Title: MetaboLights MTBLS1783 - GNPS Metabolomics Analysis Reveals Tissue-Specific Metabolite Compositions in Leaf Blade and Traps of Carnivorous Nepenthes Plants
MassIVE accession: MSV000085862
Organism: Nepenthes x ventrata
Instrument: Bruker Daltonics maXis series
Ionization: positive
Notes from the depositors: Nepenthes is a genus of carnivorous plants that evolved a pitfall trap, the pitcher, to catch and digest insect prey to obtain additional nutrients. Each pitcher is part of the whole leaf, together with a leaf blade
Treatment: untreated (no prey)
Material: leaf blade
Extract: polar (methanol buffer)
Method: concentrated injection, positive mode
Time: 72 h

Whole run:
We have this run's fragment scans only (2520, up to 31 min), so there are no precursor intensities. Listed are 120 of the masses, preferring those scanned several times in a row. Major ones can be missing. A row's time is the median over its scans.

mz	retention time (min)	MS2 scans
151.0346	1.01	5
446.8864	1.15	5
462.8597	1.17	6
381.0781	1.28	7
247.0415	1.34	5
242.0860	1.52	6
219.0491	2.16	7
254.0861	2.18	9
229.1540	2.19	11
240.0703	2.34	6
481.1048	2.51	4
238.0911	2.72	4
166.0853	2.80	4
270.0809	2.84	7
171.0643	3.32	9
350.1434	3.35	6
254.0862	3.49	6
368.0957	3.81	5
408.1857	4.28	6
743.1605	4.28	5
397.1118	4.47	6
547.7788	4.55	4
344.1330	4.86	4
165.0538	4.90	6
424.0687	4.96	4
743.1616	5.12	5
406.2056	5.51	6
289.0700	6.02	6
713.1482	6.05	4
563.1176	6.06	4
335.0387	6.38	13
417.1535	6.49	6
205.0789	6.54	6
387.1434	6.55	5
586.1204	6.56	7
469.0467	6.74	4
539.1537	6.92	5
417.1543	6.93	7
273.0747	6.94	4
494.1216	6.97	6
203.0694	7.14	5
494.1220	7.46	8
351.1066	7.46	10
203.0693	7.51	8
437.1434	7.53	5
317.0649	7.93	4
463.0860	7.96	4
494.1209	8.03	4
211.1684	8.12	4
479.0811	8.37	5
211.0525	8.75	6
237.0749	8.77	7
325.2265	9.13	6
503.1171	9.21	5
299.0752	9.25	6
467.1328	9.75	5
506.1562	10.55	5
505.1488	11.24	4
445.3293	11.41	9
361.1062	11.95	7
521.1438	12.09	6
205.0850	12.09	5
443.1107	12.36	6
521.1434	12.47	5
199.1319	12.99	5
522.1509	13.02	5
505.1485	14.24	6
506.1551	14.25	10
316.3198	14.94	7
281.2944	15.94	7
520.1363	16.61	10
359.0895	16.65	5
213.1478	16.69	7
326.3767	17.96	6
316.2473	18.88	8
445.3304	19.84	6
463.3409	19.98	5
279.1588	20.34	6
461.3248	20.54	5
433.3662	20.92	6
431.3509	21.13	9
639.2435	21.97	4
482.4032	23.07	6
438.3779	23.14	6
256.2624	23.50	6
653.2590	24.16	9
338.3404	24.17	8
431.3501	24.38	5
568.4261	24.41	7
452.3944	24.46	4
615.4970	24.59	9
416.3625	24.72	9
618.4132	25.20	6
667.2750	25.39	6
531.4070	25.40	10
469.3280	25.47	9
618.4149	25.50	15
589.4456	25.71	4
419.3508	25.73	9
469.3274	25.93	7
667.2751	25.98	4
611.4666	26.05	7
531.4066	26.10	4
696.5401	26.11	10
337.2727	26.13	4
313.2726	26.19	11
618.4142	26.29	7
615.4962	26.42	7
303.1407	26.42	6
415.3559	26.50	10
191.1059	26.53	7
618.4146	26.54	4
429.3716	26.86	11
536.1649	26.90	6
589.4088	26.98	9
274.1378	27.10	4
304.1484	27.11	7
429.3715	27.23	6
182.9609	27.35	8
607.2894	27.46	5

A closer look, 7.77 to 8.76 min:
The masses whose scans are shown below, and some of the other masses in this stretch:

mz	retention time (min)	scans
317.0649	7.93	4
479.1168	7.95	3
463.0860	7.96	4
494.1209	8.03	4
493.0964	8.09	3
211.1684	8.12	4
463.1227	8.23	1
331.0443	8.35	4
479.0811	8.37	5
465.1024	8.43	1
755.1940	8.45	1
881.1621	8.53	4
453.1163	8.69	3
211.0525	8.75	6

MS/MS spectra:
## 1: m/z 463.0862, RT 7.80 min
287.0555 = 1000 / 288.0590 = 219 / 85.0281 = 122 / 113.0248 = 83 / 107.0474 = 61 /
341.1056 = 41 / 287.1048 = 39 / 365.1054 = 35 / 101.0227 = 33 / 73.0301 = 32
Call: Likely formula C21H18O12 ([M+H]+, ion C21H19O12+). This scan alone may not settle the call.
Possible structures for C21H18O12 [M+H]+ (probability):
- Scutellarein-7-glucuronide, O=C(O)C1OC(Oc2cc3oc(-c4ccc(O)cc4)cc(=O)c3c(O)c2O)C(O)C(O)C1O: 0.23
- none of these: 0.77

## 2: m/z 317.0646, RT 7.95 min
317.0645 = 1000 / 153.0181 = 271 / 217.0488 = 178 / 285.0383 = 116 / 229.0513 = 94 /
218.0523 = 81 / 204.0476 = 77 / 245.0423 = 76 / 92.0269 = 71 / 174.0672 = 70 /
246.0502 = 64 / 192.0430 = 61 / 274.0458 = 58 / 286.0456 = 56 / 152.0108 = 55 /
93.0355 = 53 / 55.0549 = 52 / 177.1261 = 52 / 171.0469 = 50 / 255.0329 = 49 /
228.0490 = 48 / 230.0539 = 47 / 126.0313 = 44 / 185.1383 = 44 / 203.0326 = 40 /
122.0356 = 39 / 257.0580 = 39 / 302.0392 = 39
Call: Ion formula C16H13O7+; adduct and structure open.

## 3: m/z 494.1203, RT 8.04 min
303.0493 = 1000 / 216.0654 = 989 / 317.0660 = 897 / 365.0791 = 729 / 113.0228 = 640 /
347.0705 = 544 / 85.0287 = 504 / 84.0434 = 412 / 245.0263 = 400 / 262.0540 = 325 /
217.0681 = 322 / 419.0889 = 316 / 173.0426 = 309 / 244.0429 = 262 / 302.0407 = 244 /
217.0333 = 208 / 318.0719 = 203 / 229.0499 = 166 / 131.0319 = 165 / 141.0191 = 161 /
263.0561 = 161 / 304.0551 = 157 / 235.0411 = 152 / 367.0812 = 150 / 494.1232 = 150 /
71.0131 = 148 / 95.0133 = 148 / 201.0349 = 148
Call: Tentatively CC1=C(SCC(NC(=O)CCC(N)C(=O)O)C(=O)NCC(=O)O)C(=O)c2c(O)cccc2C1=O or a related isomer (C21H23N3O9S, [M+H]+).
Possible structures for C21H23N3O9S [M+H]+ (probability):
- CC1=C(SCC(NC(=O)CCC(N)C(=O)O)C(=O)NCC(=O)O)C(=O)c2c(O)cccc2C1=O: 0.33
- none of these: 0.67

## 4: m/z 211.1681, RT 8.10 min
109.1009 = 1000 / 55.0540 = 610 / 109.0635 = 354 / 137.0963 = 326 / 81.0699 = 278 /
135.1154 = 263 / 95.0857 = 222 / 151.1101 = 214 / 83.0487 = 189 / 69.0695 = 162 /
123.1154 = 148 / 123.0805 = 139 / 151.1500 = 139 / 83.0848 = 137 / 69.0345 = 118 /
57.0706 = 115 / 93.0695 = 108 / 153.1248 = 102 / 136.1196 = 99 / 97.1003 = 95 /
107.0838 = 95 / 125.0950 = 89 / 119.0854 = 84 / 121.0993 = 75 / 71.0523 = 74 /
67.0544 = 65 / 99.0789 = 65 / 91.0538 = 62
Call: Likely formula C13H22O2 ([M+H]+, ion C13H23O2+).

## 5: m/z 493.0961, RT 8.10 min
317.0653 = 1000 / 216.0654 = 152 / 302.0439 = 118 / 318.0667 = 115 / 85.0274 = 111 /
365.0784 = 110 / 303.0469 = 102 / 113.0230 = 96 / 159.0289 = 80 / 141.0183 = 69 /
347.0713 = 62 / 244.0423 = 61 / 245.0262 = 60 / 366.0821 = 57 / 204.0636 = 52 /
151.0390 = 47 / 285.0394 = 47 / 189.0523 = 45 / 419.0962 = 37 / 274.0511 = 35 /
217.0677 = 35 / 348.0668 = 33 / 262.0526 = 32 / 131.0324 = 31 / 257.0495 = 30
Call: Level 3: C22H20O13 | [M+H]+ | 6-[5,7-dihydroxy-2-(4-hydroxy-3-methoxyphenyl)-4-oxochromen-3-yl]oxy-3,4,5-trihydroxyoxane-2-carboxylic acid or isomer | c1c(O)cc2oc(-c3ccc(O)c(OC)c3)c(OC3OC(C(=O)O)C(O)C(O)C3O)c(=O)c2c1O

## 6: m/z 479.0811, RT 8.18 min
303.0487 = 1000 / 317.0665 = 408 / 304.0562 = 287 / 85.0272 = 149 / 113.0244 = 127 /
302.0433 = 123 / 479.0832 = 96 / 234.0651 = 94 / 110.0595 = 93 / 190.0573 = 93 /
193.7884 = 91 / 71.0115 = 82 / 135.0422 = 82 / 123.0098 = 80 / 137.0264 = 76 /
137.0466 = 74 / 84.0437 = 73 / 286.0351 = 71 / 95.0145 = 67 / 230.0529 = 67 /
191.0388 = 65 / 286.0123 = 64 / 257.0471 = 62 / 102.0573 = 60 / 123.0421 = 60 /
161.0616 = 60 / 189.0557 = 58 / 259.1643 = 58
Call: Likely Quercetin-3-O-glucuronide, O=C(O)C1OC(Oc2c(-c3ccc(O)c(O)c3)oc3cc(O)cc(O)c3c2=O)C(O)C(O)C1O or a close isomer (C21H18O13, [M+H]+).
Possible structures for C21H18O13 [M+H]+ (probability):
- Quercetin-3-O-glucuronide, O=C(O)C1OC(Oc2c(-c3ccc(O)c(O)c3)oc3cc(O)cc(O)c3c2=O)C(O)C(O)C1O: 0.11
- none of these: 0.89

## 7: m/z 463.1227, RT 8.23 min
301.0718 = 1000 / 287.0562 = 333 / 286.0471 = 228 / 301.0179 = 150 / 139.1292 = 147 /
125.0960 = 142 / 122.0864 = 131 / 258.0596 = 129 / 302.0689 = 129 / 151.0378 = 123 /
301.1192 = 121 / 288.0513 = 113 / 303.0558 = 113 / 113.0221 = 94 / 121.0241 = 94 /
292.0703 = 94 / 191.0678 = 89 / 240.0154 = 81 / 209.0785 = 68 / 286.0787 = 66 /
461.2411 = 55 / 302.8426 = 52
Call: Ion formula C22H23O11+; adduct and structure open.

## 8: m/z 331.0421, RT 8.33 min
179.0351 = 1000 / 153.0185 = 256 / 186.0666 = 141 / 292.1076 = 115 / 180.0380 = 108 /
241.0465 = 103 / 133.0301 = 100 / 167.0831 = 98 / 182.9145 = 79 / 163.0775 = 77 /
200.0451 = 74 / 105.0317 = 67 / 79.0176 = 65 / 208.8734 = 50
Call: Tentative composition C16H11O8+. This scan alone may not settle the call.

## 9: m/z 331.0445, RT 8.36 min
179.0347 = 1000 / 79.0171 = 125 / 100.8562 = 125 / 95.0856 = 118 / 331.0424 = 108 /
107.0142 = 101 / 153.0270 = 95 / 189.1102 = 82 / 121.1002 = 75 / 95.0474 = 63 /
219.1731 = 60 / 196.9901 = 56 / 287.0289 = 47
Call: Likely formula C16H10O8 ([M+H]+, ion C16H11O8+). This scan alone may not settle the call.

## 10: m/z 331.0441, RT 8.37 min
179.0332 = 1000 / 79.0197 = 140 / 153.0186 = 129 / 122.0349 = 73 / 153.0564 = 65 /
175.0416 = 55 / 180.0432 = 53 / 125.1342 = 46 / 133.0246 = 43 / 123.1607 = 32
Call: Tentative composition C16H11O8+. This scan alone may not settle the call.

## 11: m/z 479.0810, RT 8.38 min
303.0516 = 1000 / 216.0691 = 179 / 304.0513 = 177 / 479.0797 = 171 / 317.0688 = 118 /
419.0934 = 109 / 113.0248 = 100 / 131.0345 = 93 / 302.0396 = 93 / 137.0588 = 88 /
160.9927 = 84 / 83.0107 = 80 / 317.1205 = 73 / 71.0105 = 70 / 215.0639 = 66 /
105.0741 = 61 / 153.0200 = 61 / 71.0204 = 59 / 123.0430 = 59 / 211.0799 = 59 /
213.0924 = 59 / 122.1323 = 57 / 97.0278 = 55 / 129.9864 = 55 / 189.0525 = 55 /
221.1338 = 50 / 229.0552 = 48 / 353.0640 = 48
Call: Ion formula C21H19O13+; adduct and structure open.

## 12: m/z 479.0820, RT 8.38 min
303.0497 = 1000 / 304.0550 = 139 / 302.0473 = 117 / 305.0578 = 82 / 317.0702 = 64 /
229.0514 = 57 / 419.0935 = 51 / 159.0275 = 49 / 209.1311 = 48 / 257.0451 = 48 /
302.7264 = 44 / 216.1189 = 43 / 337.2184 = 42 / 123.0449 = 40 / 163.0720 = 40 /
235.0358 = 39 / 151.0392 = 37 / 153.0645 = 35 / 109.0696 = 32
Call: Tentatively Quercetin-3-O-glucuronide, O=C(O)C1OC(Oc2c(-c3ccc(O)c(O)c3)oc3cc(O)cc(O)c3c2=O)C(O)C(O)C1O or a related isomer (C21H18O13, [M+H]+). Likely class: Flavonoids.

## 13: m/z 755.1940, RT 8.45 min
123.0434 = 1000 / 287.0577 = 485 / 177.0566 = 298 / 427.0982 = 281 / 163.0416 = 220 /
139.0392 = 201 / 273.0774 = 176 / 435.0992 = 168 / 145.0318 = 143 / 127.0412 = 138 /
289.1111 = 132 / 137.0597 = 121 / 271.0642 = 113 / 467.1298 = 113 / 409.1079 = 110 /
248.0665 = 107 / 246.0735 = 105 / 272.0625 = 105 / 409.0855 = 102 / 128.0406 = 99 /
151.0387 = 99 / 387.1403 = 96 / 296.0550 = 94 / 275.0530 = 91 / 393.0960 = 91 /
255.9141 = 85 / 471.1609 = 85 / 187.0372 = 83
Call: Likely formula C40H34O15 ([M+H]+, ion C40H35O15+). This scan alone may not settle the call.
Possible structures for C40H34O15 [M+H]+ (probability):
- COc1cc(C=CC(=O)OC2Cc3c(O)cc(O)c(C4c5c(O)cc(O)cc5OC(c5ccc(O)c(O)c5)C4O)c3OC2c2ccc(O)c(O)c2)ccc1O (in silico): 0.14
- none of these: 0.86

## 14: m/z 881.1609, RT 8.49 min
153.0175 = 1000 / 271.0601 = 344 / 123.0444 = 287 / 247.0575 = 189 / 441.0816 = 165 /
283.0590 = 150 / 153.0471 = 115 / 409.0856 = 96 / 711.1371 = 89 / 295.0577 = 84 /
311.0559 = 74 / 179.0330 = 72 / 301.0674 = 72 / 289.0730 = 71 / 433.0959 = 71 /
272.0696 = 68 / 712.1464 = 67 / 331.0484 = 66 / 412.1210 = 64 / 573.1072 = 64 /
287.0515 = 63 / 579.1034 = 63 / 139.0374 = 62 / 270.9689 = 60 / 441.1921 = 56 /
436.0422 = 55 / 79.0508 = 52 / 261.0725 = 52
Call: Tentative composition C34H41O25S+. This scan alone may not settle the call.

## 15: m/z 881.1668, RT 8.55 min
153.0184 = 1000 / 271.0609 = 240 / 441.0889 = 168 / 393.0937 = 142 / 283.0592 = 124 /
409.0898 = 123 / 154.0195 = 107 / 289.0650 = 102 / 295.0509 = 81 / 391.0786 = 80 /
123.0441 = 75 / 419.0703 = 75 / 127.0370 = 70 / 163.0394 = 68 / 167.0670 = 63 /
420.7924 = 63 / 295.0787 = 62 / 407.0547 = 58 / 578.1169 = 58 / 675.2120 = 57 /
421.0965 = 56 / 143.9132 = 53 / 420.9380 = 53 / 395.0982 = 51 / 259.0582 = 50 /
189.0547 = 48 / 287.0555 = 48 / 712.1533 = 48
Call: Tentative composition C34H41O25S+. This scan alone may not settle the call.

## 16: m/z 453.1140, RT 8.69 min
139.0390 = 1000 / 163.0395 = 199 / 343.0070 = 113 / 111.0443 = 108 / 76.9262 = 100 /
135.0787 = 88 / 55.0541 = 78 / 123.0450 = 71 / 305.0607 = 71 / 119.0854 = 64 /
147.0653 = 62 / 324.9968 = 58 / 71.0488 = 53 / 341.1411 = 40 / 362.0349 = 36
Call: Likely formula C24H20O9 ([M+H]+, ion C24H21O9+). Likely class: Flavonoids.
Possible structures for C24H20O9 [M+H]+ (probability):
- O=C(C=Cc1ccc(O)c(O)c1)OC1Cc2c(O)cc(O)cc2OC1c1ccc(O)c(O)c1: 0.51
- Cinchonain-Ib, O=C1CC(c2ccc(O)c(O)c2)c2c(cc(O)c3c2OC(c2ccc(O)c(O)c2)C(O)C3)O1: 0.03
- none of these: 0.46

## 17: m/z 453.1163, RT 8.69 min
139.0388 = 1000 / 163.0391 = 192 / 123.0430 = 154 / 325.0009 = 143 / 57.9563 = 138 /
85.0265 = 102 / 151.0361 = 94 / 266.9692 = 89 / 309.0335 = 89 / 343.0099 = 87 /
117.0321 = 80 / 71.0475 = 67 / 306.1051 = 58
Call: Likely formula C24H20O9 ([M+H]+, ion C24H21O9+).
Possible structures for C24H20O9 [M+H]+ (probability):
- O=C(C=Cc1ccc(O)c(O)c1)OC1Cc2c(O)cc(O)cc2OC1c1ccc(O)c(O)c1: 0.51
- Cinchonain-Ib, O=C1CC(c2ccc(O)c(O)c2)c2c(cc(O)c3c2OC(c2ccc(O)c(O)c2)C(O)C3)O1: 0.03
- none of these: 0.46

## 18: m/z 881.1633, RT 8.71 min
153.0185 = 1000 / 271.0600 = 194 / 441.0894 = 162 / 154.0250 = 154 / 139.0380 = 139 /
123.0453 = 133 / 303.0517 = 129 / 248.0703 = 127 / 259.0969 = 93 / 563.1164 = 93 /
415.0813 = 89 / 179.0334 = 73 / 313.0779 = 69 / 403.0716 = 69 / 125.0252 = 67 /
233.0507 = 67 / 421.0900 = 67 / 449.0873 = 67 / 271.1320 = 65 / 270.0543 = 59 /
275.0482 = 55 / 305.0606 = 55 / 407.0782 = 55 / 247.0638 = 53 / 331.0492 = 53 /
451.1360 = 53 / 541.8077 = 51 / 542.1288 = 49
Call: Tentative composition C34H41O25S+. This scan alone may not settle the call.

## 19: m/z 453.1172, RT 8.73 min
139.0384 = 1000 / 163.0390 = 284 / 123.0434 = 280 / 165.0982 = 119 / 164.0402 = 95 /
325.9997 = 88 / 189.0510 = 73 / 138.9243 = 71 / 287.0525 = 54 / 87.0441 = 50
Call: Likely formula C24H20O9 ([M+H]+, ion C24H21O9+).
Possible structures for C24H20O9 [M+H]+ (probability):
- O=C(C=Cc1ccc(O)c(O)c1)OC1Cc2c(O)cc(O)cc2OC1c1ccc(O)c(O)c1: 0.51
- Cinchonain-Ib, O=C1CC(c2ccc(O)c(O)c2)c2c(cc(O)c3c2OC(c2ccc(O)c(O)c2)C(O)C3)O1: 0.03
- none of these: 0.46

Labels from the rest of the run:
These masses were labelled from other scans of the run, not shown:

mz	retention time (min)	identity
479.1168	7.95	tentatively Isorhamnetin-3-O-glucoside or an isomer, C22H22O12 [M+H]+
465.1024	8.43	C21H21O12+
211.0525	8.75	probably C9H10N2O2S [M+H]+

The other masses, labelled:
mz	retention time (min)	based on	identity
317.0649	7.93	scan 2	C16H13O7+
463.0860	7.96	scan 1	probably C21H18O12 [M+H]+
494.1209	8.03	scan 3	tentatively CC1=C(SCC(NC(=O)CCC(N)C(=O)O)C(=O)NCC(=O)O)C(=O)c2c(O)cccc2C1=O or an isomer, C21H23N3O9S [M+H]+
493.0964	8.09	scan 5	tentatively 6-[5,7-dihydroxy-2-(4-hydroxy-3-methoxyphenyl)-4-oxochromen-3-yl]oxy-3,4,5-trihydroxyoxane-2-carboxylic acid or an isomer, C22H20O13 [M+H]+
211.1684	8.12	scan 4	probably C13H22O2 [M+H]+
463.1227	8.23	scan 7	C22H23O11+
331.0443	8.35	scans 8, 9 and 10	probably C16H10O8 [M+H]+
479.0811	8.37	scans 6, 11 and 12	likely Quercetin-3-O-glucuronide or an isomer, C21H18O13 [M+H]+
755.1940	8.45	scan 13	probably C40H34O15 [M+H]+
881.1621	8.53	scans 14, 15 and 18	tentatively C34H41O25S+
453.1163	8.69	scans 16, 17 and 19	probably C24H20O9 [M+H]+